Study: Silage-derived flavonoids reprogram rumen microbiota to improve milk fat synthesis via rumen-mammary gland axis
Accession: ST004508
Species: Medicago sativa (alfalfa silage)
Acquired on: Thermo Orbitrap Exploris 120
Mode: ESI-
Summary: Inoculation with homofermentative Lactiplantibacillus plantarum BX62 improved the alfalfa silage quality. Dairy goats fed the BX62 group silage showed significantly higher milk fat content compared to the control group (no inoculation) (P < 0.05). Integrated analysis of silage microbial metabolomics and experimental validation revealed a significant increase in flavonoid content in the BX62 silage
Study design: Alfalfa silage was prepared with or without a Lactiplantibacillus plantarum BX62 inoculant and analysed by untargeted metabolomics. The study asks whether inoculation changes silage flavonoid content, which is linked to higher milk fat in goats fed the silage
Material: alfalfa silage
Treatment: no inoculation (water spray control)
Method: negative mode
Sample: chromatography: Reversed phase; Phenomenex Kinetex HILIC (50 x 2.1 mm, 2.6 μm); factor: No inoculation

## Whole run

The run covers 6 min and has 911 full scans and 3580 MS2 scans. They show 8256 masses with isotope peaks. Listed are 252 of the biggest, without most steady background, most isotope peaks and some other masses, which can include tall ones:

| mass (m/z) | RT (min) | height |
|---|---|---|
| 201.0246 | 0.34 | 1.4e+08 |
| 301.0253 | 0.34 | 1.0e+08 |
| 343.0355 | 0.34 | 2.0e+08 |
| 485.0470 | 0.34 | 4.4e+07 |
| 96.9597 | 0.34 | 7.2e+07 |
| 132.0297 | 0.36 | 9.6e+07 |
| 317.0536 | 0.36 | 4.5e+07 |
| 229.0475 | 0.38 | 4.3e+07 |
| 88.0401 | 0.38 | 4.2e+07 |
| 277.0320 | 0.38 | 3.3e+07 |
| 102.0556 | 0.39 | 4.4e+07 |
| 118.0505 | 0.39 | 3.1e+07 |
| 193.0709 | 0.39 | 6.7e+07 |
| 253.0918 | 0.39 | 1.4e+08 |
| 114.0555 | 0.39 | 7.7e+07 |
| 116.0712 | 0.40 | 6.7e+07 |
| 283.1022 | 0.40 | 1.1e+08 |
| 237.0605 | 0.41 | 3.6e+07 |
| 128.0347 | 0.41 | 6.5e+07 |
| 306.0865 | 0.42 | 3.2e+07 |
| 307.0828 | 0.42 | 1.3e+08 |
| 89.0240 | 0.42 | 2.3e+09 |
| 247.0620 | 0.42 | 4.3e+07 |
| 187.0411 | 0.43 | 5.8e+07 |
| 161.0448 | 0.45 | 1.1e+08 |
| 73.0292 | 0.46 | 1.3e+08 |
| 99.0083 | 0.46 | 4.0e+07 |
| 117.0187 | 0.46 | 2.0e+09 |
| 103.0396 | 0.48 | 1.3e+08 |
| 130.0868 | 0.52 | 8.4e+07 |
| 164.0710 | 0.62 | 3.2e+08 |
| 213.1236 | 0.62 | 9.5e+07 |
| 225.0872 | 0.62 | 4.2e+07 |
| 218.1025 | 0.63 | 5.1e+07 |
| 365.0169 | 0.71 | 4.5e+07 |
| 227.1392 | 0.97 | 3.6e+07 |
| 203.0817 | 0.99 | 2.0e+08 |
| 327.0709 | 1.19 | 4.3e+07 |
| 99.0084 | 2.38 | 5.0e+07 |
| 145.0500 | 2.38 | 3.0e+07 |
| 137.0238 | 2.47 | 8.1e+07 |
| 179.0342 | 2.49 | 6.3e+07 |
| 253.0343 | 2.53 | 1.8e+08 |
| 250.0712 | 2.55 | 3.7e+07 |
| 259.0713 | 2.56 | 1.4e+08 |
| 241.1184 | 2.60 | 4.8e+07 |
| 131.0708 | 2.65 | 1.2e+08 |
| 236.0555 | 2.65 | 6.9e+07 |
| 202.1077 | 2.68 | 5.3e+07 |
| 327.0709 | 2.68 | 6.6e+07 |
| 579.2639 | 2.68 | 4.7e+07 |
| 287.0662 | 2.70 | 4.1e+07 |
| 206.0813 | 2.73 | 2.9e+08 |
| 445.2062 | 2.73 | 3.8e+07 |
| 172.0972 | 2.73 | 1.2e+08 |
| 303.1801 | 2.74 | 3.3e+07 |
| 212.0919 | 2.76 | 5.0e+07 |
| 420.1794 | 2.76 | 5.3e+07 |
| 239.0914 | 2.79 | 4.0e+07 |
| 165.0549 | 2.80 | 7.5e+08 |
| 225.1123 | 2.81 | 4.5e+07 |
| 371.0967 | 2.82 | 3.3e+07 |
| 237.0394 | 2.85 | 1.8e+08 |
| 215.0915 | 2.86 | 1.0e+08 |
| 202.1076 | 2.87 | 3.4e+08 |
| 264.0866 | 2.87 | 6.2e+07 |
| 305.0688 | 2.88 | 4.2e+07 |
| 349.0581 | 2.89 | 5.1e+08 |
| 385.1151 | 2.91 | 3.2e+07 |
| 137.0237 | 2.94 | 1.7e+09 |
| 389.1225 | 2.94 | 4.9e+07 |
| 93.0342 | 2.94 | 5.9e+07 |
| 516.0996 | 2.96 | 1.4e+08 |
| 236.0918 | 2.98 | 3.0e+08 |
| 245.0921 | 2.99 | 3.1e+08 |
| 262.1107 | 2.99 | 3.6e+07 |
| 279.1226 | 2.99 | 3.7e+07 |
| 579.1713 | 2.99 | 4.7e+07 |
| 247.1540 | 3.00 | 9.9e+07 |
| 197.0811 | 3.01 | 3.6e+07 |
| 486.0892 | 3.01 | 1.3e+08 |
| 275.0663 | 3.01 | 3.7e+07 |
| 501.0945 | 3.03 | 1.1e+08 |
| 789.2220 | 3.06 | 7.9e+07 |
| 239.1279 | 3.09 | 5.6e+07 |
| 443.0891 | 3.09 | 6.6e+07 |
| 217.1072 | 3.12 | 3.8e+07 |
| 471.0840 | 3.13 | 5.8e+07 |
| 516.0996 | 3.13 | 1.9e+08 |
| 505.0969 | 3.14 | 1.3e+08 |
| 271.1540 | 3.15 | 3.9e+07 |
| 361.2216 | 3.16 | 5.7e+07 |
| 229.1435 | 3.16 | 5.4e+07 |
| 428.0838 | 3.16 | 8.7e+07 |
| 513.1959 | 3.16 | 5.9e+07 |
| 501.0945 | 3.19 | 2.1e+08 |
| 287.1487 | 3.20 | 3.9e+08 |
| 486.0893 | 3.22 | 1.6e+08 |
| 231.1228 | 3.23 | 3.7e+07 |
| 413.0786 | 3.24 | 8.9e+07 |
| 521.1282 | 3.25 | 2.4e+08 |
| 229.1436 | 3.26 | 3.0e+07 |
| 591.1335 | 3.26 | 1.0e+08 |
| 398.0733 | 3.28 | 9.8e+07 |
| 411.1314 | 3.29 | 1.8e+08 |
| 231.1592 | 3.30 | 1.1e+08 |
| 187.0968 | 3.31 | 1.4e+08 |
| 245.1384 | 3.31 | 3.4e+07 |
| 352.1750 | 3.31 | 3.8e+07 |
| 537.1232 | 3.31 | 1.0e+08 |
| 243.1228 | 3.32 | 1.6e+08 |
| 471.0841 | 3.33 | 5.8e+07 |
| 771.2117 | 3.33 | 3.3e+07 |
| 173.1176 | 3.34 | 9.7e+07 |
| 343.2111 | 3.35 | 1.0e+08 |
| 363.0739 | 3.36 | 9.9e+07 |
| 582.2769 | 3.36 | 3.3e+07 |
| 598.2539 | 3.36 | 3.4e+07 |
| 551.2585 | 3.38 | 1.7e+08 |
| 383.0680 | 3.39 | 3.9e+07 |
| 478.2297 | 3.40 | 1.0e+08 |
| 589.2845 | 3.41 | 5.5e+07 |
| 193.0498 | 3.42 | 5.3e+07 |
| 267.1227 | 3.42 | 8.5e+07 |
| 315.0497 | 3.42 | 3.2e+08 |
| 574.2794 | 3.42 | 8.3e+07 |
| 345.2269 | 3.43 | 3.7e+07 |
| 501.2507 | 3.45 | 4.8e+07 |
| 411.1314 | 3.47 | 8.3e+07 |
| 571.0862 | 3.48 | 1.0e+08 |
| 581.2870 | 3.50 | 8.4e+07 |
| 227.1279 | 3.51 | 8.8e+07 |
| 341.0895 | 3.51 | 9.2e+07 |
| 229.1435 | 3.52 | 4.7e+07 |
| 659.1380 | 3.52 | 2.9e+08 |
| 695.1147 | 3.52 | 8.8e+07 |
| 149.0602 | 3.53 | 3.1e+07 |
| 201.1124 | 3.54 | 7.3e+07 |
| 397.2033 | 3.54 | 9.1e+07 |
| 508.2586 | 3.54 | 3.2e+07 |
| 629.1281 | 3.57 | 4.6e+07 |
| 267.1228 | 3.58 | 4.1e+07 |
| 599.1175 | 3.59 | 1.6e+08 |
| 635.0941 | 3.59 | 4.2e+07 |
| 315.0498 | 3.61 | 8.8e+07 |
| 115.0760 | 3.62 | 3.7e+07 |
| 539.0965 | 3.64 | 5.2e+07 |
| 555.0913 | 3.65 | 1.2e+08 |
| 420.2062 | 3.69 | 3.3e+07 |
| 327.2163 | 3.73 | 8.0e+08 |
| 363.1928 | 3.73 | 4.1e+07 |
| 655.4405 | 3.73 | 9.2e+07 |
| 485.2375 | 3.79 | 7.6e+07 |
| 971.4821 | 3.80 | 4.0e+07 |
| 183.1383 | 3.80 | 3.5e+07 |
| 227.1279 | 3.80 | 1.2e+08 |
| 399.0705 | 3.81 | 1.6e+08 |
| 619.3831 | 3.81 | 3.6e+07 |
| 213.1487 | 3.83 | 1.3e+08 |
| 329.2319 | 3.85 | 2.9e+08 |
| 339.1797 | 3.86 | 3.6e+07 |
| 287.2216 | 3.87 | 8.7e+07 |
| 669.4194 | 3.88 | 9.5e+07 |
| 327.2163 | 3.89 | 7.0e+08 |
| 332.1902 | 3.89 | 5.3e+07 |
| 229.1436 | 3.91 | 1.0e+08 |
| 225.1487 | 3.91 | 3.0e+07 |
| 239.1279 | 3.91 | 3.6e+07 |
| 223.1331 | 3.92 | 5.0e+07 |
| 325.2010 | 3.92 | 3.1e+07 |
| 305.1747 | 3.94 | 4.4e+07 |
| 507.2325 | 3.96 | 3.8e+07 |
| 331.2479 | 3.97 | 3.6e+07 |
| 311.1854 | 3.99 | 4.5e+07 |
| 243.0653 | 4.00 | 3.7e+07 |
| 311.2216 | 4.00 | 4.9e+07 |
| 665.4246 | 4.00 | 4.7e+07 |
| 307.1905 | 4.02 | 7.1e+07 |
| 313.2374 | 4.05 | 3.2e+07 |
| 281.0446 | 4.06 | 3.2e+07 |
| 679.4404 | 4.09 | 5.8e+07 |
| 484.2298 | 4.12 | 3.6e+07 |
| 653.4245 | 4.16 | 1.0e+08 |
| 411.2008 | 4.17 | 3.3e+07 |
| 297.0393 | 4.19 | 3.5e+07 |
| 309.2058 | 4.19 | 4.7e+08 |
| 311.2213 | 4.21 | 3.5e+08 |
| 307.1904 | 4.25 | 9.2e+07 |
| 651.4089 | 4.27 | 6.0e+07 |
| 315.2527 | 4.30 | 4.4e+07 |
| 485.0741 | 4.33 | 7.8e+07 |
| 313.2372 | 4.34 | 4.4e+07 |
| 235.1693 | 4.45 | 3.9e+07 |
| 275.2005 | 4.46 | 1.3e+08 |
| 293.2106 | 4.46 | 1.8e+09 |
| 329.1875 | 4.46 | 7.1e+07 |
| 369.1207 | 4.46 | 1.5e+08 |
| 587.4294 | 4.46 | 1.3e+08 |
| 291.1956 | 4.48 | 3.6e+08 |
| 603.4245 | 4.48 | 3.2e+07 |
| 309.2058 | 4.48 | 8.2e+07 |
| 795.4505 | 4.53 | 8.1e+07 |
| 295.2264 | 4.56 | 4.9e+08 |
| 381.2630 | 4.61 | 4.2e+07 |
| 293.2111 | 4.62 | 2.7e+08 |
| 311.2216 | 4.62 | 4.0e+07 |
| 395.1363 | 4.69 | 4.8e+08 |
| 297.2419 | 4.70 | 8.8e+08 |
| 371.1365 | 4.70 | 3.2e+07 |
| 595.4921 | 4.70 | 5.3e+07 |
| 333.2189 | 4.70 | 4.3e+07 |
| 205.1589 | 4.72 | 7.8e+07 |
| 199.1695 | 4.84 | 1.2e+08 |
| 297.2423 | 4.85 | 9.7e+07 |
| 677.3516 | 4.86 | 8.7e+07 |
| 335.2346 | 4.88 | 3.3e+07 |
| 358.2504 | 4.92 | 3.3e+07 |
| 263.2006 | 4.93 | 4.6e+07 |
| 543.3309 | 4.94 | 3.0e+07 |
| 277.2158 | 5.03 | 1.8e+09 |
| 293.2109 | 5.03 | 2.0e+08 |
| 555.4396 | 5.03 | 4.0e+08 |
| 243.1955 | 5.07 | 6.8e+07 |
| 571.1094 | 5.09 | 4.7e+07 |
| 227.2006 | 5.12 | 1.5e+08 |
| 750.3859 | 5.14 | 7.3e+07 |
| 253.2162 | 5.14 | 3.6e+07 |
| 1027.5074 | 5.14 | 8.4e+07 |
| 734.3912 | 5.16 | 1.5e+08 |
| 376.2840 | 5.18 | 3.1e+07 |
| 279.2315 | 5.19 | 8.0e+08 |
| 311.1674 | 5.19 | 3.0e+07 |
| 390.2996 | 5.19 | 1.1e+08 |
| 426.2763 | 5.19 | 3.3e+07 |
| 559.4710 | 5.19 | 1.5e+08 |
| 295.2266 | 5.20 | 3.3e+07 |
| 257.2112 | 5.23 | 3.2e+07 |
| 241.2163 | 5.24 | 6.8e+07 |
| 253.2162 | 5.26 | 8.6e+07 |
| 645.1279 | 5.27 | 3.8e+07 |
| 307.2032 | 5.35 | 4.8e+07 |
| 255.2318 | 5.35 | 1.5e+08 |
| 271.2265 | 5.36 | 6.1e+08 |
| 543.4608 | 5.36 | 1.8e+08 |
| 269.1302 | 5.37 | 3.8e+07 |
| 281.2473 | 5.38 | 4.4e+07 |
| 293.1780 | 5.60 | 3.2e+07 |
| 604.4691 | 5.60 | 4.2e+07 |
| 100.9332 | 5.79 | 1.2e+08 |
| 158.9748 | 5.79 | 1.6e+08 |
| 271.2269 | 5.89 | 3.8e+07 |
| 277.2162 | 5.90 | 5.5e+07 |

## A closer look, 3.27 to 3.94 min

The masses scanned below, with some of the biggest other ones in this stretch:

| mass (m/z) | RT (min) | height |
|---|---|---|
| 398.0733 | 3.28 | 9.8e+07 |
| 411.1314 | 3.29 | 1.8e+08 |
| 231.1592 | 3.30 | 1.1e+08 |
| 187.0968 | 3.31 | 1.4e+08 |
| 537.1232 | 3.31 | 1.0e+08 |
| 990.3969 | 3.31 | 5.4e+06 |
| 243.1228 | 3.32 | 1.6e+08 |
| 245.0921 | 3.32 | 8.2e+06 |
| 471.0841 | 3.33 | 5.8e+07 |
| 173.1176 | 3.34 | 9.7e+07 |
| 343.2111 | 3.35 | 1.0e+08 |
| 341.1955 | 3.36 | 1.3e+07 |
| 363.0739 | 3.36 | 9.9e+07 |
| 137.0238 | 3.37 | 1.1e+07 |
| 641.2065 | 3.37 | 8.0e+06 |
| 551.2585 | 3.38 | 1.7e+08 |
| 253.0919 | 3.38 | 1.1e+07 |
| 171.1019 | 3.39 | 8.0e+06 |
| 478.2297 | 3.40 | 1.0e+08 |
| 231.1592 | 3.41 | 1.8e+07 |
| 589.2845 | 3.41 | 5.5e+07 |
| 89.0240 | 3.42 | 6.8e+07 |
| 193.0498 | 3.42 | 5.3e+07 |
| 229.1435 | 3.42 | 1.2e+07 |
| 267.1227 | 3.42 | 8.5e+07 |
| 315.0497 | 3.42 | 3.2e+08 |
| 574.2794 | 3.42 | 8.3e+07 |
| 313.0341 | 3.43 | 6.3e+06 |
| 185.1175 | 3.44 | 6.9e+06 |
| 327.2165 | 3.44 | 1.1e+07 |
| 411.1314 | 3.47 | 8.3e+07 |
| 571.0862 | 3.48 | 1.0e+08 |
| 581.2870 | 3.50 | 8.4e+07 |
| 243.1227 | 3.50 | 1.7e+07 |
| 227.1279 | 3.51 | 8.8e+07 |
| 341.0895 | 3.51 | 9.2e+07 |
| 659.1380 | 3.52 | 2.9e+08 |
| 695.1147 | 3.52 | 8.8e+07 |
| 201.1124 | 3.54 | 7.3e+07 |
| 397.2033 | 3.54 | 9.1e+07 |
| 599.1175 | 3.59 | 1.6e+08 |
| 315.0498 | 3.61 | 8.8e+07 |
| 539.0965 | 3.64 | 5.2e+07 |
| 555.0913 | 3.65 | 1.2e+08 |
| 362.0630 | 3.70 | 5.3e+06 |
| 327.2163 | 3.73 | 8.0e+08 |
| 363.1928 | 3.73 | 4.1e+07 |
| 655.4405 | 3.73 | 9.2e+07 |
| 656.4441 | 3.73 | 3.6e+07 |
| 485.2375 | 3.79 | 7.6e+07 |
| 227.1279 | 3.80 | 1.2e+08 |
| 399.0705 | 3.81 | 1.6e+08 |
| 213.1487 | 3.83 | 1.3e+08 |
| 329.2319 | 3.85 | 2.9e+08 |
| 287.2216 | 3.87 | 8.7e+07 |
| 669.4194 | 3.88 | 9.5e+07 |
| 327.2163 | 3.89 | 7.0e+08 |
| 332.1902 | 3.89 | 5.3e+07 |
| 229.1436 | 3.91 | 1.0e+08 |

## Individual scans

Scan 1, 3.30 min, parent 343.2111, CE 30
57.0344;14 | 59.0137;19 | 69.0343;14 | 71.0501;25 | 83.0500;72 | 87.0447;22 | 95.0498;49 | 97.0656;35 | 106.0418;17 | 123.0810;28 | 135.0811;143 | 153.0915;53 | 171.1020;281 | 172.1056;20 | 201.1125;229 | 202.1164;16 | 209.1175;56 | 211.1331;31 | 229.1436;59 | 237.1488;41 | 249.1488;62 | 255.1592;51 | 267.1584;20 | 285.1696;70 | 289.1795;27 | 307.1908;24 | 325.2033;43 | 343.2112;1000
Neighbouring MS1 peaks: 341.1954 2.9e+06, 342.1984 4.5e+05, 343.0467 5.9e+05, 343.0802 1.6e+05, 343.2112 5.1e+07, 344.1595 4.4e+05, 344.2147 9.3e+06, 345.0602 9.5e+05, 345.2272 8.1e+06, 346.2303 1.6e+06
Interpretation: Ion formula C18H31O6-; adduct and structure open. Class: Fatty Acyls.
Annotated peaks:
- 57.0344: C3H5O-
- 59.0137: C2H3O2-
- 69.0343: C4H5O-
- 71.0501: C4H7O-
- 83.0500: C5H7O-
- 87.0447: C4H7O2-
- 95.0498: C6H7O-
- 97.0656: C6H9O-
- 123.0810: C8H11O-
- 135.0811: C9H11O-
- 153.0915: C9H13O2-
- 171.1020: C9H15O3-
- 201.1125: C10H17O4-
- 209.1175: C12H17O3-
- 211.1331: C12H19O3-
- 229.1436: C12H21O4-
- 237.1488: C14H21O3-
- 249.1488: C15H21O3-
- 255.1592: C14H23O4- loss of C4H8O2
- 267.1584: C15H23O4- loss of C3H8O2
- 285.1696: C15H25O5- loss of C3H6O
- 289.1795: C18H25O3- loss of 3 H2O
- 307.1908: C18H27O4- loss of 2 H2O
- 343.2112: C18H31O6- (precursor)

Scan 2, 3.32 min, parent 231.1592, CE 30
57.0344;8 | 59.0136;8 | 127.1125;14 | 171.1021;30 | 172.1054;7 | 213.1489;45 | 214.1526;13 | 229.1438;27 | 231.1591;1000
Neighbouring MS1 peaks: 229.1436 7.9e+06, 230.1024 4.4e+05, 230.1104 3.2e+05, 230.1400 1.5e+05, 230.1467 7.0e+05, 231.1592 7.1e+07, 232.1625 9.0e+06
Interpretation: Ion formula C12H23O4-; adduct and structure open.
Annotated peaks:
- 57.0344: C3H5O-
- 59.0136: C2H3O2-
- 127.1125: C8H15O-
- 171.1021: C9H15O3- loss of C3H8O
- 213.1489: C12H21O3- loss of H2O
- 231.1591: C12H23O4- (precursor)

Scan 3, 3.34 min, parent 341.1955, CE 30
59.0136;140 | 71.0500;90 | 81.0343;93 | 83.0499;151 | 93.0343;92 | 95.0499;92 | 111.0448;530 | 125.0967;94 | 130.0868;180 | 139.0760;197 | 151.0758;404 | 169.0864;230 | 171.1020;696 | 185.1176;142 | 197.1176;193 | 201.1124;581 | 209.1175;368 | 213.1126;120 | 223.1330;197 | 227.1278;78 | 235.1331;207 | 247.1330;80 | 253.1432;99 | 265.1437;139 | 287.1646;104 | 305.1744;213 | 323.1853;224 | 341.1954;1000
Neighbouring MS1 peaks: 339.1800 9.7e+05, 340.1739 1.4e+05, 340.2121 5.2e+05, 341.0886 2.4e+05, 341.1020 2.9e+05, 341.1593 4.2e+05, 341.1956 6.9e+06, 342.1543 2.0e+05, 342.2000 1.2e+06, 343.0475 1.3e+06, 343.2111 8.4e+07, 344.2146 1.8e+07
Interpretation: Likely formula C18H30O6 ([M-H]-, ion C18H29O6-).
Annotated peaks:
- 59.0136: C2H3O2-
- 71.0500: C4H7O-
- 81.0343: C5H5O-
- 83.0499: C5H7O-
- 93.0343: C6H5O-
- 95.0499: C6H7O-
- 111.0448: C6H7O2-
- 125.0967: C8H13O-
- 139.0760: C8H11O2-
- 151.0758: C9H11O2-
- 169.0864: C9H13O3-
- 171.1020: C9H15O3-
- 185.1176: C10H17O3-
- 197.1176: C11H17O3-
- 201.1124: C10H17O4-
- 209.1175: C12H17O3-
- 213.1126: C11H17O4-
- 223.1330: C13H19O3-
- 227.1278: C12H19O4-
- 235.1331: C14H19O3-
- 247.1330: C15H19O3-
- 253.1432: C14H21O4- loss of C4H8O2
- 265.1437: C15H21O4- loss of C3H8O2
- 287.1646: C18H23O3- loss of 3 H2O
- 305.1744: C18H25O4- loss of 2 H2O
- 323.1853: C18H27O5- loss of H2O
- 341.1954: C18H29O6- (precursor)

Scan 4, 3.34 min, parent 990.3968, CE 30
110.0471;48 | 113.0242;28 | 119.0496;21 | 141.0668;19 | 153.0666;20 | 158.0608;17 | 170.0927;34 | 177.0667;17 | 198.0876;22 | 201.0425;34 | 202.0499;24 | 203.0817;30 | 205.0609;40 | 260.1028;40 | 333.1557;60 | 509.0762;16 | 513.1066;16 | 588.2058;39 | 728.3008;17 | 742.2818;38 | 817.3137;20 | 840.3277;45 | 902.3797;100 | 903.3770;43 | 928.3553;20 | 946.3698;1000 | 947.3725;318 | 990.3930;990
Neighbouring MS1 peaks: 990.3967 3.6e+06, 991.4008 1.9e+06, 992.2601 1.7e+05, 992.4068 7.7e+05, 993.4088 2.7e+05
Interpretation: Ion formula probably C50H56N9O13-.
Candidates for C50H57N9O13 [M-H]-, with the chance of each:
- Legumenin, CC(C)C1NC(=O)C2NC(=O)C(Cc3ccc(O)cc3)NC(=O)C3CCCN3C(=O)C3CC(Oc4ccc(cc4)CC(NC1=O)C(=O)NC(C(C)O)C(=O)NC(C(=O)O)Cc1cn2c2ccccc12)C(=O)N3: 0.10
- something else: 0.90
Annotated peaks:
- 205.0609: C10H9N2O3-
- 260.1028: C13H14N3O3-
- 333.1557: C16H21N4O4-
- 840.3277: C41H46N9O11-
- 902.3797: C47H52N9O10- loss of C3H4O3
- 946.3698: C48H52N9O12- loss of C2H4O
- 990.3930: C50H56N9O13- (precursor)

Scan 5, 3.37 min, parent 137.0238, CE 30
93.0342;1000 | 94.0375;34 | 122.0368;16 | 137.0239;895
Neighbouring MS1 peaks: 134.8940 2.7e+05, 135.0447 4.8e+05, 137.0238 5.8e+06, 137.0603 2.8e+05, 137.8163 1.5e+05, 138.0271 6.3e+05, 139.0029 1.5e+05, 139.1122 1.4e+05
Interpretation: Likely formula C7H6O3 ([M-H]-, ion C7H5O3-).
Candidates for C7H6O3 [M-H]-, with the chance of each:
- Salicylic acid, O=C(O)c1ccccc1O: 0.26
- 4-Hydroxybenzoic acid, O=C(O)c1ccc(O)cc1: 0.18
- O=C(O)C1=CC(=CO)C=C1: 0.05
- something else: 0.51
Annotated peaks:
- 93.0342: C6H5O- loss of CO2
- 137.0239: C7H5O3- (precursor)

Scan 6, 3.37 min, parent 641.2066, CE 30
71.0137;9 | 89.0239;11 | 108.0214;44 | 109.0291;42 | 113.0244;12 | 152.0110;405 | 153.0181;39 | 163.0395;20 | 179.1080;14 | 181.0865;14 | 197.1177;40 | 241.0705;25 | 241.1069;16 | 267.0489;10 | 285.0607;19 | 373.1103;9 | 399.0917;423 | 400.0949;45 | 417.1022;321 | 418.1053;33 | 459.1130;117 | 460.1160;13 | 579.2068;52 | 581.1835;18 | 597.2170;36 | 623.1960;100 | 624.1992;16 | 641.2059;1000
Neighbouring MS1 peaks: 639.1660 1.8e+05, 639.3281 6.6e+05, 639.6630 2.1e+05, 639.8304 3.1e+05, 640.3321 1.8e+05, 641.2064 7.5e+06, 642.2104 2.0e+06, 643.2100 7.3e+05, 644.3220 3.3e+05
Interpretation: Likely formula C29H38O16 ([M-H]-, ion C29H37O16-).
Annotated peaks:
- 108.0214: C6H4O2-•
- 109.0291: C6H5O2-
- 152.0110: C7H4O4-•
- 153.0181: C7H5O4-
- 163.0395: C9H7O3-
- 197.1177: C11H17O3-
- 241.0705: C11H13O6-
- 285.0607: C12H13O8-
- 399.0917: C17H19O11-
- 417.1022: C17H21O12-
- 459.1130: C19H23O13-
- 579.2068: C28H35O13- loss of CH2O3
- 597.2170: C28H37O14- loss of CO2
- 623.1960: C29H35O15- loss of H2O
- 641.2059: C29H37O16- (precursor)

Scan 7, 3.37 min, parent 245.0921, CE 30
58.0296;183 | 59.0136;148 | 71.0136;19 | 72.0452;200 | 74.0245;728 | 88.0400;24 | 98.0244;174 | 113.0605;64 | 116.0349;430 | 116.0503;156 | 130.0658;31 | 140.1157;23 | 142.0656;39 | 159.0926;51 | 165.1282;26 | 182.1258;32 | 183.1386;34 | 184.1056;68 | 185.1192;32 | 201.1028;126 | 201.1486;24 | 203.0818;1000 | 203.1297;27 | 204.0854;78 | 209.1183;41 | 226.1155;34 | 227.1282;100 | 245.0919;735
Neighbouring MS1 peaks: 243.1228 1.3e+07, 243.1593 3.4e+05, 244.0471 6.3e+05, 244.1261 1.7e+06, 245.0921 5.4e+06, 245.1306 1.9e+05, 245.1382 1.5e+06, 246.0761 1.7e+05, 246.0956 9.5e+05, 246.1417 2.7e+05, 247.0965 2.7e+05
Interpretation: [M-H]- of C13H14N2O3. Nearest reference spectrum N-Acetyltryptophan, CC(O)=NC(Cc1c[nH]c2ccccc12)C(=O)O; the fit is partial, so an isomer is as likely. Class: Organic acids and derivatives / Carboxylic acids and derivatives.
Annotated peaks:
- 58.0296: C2H4NO-
- 72.0452: C3H6NO-
- 74.0245: C2H4NO2-
- 98.0244: C4H4NO2-
- 116.0349: C4H6NO3-
- 116.0503: C8H6N-
- 130.0658: C9H8N-
- 142.0656: C10H8N-
- 159.0926: C10H11N2- loss of C3H2O3
- 201.1028: C12H13N2O- loss of CO2
- 203.0818: C11H11N2O2- loss of C2H2O
- 245.0919: C13H13N2O3- (precursor)

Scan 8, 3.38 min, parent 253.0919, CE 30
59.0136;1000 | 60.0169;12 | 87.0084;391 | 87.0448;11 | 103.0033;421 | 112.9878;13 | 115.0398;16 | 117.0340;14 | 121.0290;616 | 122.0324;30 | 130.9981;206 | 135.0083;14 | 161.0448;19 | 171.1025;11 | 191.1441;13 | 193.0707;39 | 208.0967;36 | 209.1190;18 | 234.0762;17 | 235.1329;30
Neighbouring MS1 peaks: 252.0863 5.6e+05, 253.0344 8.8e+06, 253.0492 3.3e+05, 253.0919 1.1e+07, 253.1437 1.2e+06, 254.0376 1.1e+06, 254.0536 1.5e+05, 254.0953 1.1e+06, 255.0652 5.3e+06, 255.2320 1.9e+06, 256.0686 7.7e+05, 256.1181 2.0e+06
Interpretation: Ion formula C9H17O8-; adduct and structure open.
Candidates for C7H14O6 [M+CH3COO]-, with the chance of each:
- Quebrachitol, COC1C(O)C(O)C(O)C(O)C1O: 0.10
- Methyl beta-galactoside, COC1OC(CO)C(O)C(O)C1O: 0.04
- something else: 0.86
Annotated peaks:
- 59.0136: C2H3O2-
- 87.0084: C3H3O3-
- 103.0033: C3H3O4-
- 121.0290: C7H5O2-
- 130.9981: C4H3O5-

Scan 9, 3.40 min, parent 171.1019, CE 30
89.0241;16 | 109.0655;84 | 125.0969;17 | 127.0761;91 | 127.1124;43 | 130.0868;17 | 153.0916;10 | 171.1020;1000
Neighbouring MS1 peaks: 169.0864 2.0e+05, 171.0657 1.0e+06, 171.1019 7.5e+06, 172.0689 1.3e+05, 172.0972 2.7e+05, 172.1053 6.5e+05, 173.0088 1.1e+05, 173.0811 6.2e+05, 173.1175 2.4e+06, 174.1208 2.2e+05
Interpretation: Appears at about the same time as scan 3, whose fragments include this mass, so it may be a piece formed before the scan. Without that clue: Ion formula probably C9H15O3-. This scan alone may not settle the call.
Annotated peaks:
- 89.0241: C3H5O3- loss of C6H10
- 109.0655: C7H9O- loss of C2H6O2
- 125.0969: C8H13O- loss of CH2O2
- 127.0761: C7H11O2- loss of C2H4O
- 127.1124: C8H15O- loss of CO2
- 153.0916: C9H13O2- loss of H2O
- 171.1020: C9H15O3- (precursor)

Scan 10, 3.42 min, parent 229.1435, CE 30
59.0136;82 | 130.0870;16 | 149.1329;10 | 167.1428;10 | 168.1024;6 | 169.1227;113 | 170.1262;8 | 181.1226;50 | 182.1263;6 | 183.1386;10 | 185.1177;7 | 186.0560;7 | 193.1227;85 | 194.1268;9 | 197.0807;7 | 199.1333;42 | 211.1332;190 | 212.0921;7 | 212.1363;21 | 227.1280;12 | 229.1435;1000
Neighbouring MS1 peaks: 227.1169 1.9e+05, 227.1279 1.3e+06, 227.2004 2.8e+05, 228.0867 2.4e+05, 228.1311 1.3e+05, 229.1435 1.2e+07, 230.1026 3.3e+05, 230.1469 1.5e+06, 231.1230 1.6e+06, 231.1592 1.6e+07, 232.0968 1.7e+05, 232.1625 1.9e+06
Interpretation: Elutes with scan 1, whose fragments include this mass, so it may be a piece formed before the scan. Going by this scan only: Ion formula C12H21O4-; adduct and structure open.
Annotated peaks:
- 59.0136: C2H3O2-
- 149.1329: C11H17- loss of CH4O4
- 167.1428: C11H19O- loss of CH2O3
- 169.1227: C10H17O2- loss of C2H4O2
- 181.1226: C11H17O2- loss of CH4O2
- 183.1386: C11H19O2- loss of CH2O2
- 193.1227: C12H17O2- loss of 2 H2O
- 199.1333: C11H19O3- loss of CH2O
- 211.1332: C12H19O3- loss of H2O
- 229.1435: C12H21O4- (precursor)

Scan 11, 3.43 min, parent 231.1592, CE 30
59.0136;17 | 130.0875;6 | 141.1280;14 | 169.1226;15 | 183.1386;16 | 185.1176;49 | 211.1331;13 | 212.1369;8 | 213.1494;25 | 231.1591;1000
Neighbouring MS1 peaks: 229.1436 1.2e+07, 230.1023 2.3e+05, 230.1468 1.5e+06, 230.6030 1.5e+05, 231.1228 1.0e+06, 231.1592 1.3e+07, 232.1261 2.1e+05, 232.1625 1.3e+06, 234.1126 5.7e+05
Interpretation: Ion formula C12H23O4-; adduct and structure open.
Annotated peaks:
- 59.0136: C2H3O2-
- 141.1280: C9H17O- loss of C3H6O3
- 169.1226: C10H17O2- loss of C2H6O2
- 183.1386: C11H19O2- loss of CH4O2
- 185.1176: C10H17O3- loss of C2H6O
- 213.1494: C12H21O3- loss of H2O
- 231.1591: C12H23O4- (precursor)

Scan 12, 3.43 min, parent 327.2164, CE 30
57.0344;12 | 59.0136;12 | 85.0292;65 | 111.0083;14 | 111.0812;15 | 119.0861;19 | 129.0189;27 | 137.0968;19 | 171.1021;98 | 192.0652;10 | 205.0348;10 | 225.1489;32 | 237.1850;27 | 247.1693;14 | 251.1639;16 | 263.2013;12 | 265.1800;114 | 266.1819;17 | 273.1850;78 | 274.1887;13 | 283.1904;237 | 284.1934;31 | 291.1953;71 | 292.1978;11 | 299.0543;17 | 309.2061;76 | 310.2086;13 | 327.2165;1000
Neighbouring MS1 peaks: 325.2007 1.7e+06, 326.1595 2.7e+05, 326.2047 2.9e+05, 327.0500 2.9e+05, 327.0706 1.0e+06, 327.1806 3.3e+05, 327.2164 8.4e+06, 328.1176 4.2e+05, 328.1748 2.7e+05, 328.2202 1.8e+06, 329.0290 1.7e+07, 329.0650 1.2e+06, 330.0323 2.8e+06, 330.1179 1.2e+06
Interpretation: [M-H]- of C18H32O5. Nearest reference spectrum 9-epi-9-F1t-PhytoP, CCC1C(O)CC(O)C1C=CC(O)CCCCCCCC(=O)O; the fit is partial, so an isomer is as likely. Chain, branch and double-bond positions are not determined. Belongs to Fatty Acyls.
Annotated peaks:
- 59.0136: C2H3O2-
- 111.0812: C7H11O-
- 119.0861: C9H11-
- 137.0968: C9H13O-
- 171.1021: C9H15O3-
- 237.1850: C15H25O2- loss of C3H6O3
- 247.1693: C16H23O2-
- 263.2013: C17H27O2- loss of CH2O2 + H2O
- 265.1800: C16H25O3- loss of C2H6O2
- 273.1850: C18H25O2- loss of 3 H2O
- 283.1904: C16H27O4- loss of C2H4O
- 291.1953: C18H27O3- loss of 2 H2O
- 309.2061: C18H29O4- loss of H2O
- 327.2165: C18H31O5- (precursor)

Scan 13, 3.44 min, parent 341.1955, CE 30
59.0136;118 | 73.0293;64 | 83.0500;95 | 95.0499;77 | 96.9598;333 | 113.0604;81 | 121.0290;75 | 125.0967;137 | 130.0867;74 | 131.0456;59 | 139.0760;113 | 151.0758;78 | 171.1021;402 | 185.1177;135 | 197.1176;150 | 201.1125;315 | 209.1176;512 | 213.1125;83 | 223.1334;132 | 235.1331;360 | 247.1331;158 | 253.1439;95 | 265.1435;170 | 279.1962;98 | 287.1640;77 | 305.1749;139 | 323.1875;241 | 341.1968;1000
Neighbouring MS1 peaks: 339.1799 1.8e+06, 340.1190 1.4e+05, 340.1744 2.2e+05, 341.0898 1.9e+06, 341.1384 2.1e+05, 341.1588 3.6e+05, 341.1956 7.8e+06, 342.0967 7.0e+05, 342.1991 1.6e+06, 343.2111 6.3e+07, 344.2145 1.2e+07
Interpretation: Ion formula C18H29O6-; adduct and structure open.
Annotated peaks:
- 59.0136: C2H3O2-
- 73.0293: C3H5O2-
- 83.0500: C5H7O-
- 95.0499: C6H7O-
- 113.0604: C6H9O2-
- 121.0290: C7H5O2-
- 125.0967: C8H13O-
- 139.0760: C8H11O2-
- 151.0758: C9H11O2-
- 171.1021: C9H15O3-
- 185.1177: C10H17O3-
- 197.1176: C11H17O3-
- 201.1125: C10H17O4-
- 209.1176: C12H17O3-
- 213.1125: C11H17O4-
- 223.1334: C13H19O3-
- 235.1331: C14H19O3-
- 247.1331: C15H19O3-
- 253.1439: C14H21O4- loss of C4H8O2
- 265.1435: C15H21O4- loss of C3H8O2
- 279.1962: C17H27O3- loss of CH2O3
- 287.1640: C18H23O3- loss of 3 H2O
- 305.1749: C18H25O4- loss of 2 H2O
- 341.1968: C18H29O6- (precursor)

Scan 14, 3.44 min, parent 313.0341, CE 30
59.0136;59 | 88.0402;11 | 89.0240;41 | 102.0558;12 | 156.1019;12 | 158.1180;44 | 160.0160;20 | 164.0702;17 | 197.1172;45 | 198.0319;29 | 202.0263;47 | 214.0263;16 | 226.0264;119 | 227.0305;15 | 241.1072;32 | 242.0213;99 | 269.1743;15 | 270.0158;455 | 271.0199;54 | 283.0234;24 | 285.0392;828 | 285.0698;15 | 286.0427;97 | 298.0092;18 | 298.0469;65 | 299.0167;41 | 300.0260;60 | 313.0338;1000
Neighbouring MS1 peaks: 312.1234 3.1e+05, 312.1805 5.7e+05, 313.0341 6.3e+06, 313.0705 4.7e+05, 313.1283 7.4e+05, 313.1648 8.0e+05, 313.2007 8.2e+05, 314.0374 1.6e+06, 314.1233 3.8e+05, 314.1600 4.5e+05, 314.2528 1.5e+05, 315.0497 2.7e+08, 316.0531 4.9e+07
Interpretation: Likely formula C16H10O7 ([M-H]-, ion C16H9O7-).
Annotated peaks:
- 285.0392: C15H9O6- loss of CO
- 313.0338: C16H9O7- (precursor)

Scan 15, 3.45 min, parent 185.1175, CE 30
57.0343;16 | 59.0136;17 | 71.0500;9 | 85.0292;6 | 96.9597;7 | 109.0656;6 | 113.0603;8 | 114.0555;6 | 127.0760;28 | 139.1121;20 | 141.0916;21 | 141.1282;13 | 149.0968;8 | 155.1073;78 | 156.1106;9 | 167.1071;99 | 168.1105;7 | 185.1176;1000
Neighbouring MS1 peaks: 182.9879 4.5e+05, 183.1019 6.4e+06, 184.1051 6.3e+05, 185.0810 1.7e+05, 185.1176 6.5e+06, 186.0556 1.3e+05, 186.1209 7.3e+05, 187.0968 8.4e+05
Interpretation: Ion formula C10H17O3-; adduct and structure open. Possibly formed in the source.
Annotated peaks:
- 57.0343: C3H5O-
- 59.0136: C2H3O2-
- 71.0500: C4H7O-
- 85.0292: C4H5O2-
- 109.0656: C7H9O- loss of C3H8O2
- 113.0603: C6H9O2- loss of C4H8O
- 127.0760: C7H11O2- loss of C3H6O
- 139.1121: C9H15O- loss of CH2O2
- 141.0916: C8H13O2- loss of C2H4O
- 141.1282: C9H17O- loss of CO2
- 149.0968: C10H13O- loss of 2 H2O
- 155.1073: C9H15O2- loss of CH2O
- 167.1071: C10H15O2- loss of H2O
- 185.1176: C10H17O3- (precursor)

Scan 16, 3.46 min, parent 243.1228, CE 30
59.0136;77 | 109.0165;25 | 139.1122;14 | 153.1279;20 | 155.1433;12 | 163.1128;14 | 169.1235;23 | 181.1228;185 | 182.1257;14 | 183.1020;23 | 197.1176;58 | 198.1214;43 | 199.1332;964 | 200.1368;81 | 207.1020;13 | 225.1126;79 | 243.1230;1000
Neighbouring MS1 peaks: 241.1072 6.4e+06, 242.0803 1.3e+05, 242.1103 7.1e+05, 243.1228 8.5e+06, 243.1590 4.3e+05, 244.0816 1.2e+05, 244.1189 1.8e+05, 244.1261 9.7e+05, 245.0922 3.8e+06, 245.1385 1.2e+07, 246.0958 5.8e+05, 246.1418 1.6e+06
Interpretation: Ion formula C12H19O5-; adduct and structure open.
Annotated peaks:
- 59.0136: C2H3O2-
- 181.1228: C11H17O2- loss of CH2O3
- 197.1176: C11H17O3- loss of CH2O2
- 199.1332: C11H19O3- loss of CO2
- 225.1126: C12H17O4- loss of H2O
- 243.1230: C12H19O5- (precursor)

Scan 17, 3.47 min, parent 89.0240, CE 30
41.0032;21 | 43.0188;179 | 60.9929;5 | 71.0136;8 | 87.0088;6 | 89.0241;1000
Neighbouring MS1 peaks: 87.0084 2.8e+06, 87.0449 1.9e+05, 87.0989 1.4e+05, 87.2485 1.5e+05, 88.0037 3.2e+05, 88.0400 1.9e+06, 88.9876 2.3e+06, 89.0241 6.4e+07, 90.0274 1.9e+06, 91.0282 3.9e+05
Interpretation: Ion formula C3H5O3-; adduct and structure open.
Annotated peaks:
- 41.0032: C2HO- loss of CH4O2
- 43.0188: C2H3O- loss of CH2O2
- 71.0136: C3H3O2- loss of H2O
- 89.0241: C3H5O3- (precursor)

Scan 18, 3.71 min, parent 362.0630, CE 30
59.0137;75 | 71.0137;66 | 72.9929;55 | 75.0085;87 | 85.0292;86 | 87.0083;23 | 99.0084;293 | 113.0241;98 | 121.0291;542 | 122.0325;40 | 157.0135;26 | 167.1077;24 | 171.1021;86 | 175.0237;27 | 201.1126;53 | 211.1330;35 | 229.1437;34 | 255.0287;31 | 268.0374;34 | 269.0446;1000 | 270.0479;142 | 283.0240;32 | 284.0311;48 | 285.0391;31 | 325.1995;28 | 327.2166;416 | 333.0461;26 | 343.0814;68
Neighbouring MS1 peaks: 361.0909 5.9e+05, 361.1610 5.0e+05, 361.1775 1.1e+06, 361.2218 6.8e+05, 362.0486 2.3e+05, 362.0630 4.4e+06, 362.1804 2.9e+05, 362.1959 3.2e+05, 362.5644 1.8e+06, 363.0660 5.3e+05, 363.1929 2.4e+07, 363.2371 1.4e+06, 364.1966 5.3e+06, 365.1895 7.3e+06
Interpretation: By mass alone: 171.1021 C9H15O3-, 113.0241 C5H5O3-, 99.0084 C4H3O3-, 85.0292 C4H5O2-, 75.0085 C2H3O3-, 72.9929 C2HO3-, 71.0137 C3H3O2-, 59.0137 C2H3O2-. Formula: undetermined. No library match.

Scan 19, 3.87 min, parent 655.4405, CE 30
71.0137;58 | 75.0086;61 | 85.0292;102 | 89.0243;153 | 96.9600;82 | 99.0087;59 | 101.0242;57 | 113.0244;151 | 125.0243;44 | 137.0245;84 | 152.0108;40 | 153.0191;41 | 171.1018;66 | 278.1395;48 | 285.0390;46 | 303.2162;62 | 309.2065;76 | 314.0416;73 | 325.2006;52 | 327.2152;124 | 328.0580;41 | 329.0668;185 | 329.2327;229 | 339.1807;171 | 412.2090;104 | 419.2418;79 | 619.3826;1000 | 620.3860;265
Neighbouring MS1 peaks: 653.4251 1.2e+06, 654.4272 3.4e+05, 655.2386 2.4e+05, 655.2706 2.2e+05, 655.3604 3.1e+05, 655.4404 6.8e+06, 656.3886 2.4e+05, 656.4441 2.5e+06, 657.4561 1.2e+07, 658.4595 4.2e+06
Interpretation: Ion formula C36H63O10-; adduct and structure open. This scan alone may not settle the call.

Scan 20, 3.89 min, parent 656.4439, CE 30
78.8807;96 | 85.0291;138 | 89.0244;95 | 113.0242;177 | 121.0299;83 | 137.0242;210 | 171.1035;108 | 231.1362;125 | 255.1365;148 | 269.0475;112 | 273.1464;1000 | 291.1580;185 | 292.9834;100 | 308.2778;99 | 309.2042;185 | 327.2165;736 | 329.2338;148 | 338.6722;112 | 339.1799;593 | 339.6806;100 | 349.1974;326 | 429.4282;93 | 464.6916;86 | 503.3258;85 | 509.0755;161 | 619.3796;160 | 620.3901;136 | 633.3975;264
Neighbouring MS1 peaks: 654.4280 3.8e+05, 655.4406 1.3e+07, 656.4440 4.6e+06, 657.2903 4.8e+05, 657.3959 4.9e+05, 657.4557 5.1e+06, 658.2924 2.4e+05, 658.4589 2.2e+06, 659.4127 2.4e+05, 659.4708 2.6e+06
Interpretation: Ion formula probably C36H63O10-. The selected precursor is its M+1 isotope peak.

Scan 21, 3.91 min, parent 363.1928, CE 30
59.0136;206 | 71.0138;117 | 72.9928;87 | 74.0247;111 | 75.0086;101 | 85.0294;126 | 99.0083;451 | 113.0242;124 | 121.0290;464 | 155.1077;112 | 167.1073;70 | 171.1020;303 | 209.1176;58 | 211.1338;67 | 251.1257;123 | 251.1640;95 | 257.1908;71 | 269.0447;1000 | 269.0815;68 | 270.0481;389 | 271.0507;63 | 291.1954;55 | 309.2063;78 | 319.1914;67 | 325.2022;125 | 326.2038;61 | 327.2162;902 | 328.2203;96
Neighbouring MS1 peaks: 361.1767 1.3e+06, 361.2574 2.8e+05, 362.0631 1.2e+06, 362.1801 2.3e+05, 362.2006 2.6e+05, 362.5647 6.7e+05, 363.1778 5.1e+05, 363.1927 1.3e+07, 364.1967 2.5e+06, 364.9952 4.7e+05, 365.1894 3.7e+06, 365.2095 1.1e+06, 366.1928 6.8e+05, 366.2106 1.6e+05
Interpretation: Ion formula C18H32ClO5-; adduct and structure open. This ion alone may not settle the call.
Annotated peaks:
- 59.0136: C2H3O2-
- 71.0138: C3H3O2-
- 72.9928: C2HO3-
- 75.0086: C2H3O3-
- 85.0294: C4H5O2-
- 99.0083: C4H3O3-
- 113.0242: C5H5O3-
- 121.0290: C7H5O2-
- 155.1077: C9H15O2-
- 167.1073: C10H15O2-
- 171.1020: C9H15O3-
- 211.1338: C12H19O3-
- 251.1640: C15H23O3-
- 257.1908: C18H25O-
- 291.1954: C18H27O3-
- 309.2063: C18H29O4-
- 327.2162: C18H31O5- loss of HCl

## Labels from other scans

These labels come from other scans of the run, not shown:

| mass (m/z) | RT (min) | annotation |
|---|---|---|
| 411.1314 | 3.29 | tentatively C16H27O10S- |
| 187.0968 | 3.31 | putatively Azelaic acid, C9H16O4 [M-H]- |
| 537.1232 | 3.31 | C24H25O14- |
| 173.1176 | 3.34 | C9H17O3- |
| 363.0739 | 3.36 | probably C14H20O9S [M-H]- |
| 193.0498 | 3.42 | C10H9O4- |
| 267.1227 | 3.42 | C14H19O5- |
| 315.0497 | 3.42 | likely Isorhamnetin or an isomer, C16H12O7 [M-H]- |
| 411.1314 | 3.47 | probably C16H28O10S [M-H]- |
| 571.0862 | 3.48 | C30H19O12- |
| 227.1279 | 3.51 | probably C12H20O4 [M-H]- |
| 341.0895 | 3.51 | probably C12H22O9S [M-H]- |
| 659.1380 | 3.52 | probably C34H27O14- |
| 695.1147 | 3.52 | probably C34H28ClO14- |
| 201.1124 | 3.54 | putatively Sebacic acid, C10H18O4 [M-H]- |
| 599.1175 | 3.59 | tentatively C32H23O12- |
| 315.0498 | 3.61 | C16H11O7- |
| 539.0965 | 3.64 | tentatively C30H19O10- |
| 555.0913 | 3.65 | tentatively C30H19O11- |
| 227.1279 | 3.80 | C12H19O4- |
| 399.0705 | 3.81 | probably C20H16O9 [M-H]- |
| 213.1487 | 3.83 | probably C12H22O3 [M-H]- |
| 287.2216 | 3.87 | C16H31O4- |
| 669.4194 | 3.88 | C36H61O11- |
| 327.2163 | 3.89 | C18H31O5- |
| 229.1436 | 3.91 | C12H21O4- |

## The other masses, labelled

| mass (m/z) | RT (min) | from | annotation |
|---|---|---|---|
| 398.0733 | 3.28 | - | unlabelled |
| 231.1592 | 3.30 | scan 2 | C12H23O4- |
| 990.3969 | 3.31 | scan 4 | tentatively C50H56N9O13- |
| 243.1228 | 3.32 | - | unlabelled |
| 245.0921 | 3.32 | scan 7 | tentatively N-Acetyltryptophan or an isomer, C13H14N2O3 [M-H]- |
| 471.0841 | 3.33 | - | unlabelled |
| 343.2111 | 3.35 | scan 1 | C18H31O6- |
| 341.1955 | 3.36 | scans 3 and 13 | probably C18H30O6 [M-H]- |
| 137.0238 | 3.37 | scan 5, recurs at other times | probably C7H6O3 [M-H]- (perhaps background, or a peak's tail) |
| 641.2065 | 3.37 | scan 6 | probably C29H38O16 [M-H]- |
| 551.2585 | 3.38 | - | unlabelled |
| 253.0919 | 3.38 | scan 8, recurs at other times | C9H17O8- (perhaps background, or a peak's tail) |
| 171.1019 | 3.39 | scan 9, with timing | C9H15O3-, probably an in-source fragment of the molecule that gives 341.1955 (C18H30O6) |
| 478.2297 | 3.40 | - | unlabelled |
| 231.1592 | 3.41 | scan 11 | C12H23O4- |
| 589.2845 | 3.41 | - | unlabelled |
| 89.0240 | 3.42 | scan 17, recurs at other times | C3H5O3- (perhaps background, or a peak's tail) |
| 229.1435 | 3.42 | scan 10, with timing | C12H21O4-, probably an in-source fragment of the molecule that gives 343.2111 (C18H31O6-) |
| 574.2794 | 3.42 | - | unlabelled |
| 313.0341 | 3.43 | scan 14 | probably C16H10O7 [M-H]- |
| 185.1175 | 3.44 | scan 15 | C10H17O3- |
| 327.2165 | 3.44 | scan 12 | tentatively 9-epi-9-F1t-PhytoP or an isomer, C18H32O5 [M-H]- |
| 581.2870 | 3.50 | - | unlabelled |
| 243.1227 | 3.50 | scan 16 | C12H19O5- |
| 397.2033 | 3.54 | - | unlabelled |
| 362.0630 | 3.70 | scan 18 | unlabelled |
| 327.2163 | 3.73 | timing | probably [M-H]- of the molecule that gives 363.1928 (C18H32O5) |
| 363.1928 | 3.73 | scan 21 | probably C18H32ClO5-, which with 327.2163 and 655.4405 fits [M+Cl]- of C18H32O5 |
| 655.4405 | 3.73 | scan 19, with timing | probably [2M-H]- of the molecule that gives 363.1928 (C18H32O5) |
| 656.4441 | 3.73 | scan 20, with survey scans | probably an isotope peak of 655.4405 |
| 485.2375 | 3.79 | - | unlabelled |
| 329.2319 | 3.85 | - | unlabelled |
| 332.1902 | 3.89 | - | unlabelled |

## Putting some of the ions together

- At 3.36 min, 2 masses probably come from one molecule, C18H30O6: 341.1955 [M-H]- and 171.1019 fragment.
- At 3.73 min, 3 masses probably come from one molecule, C18H32O5: 363.1928 [M+Cl]-, 327.2163 [M-H]- and 655.4405 [2M-H]-.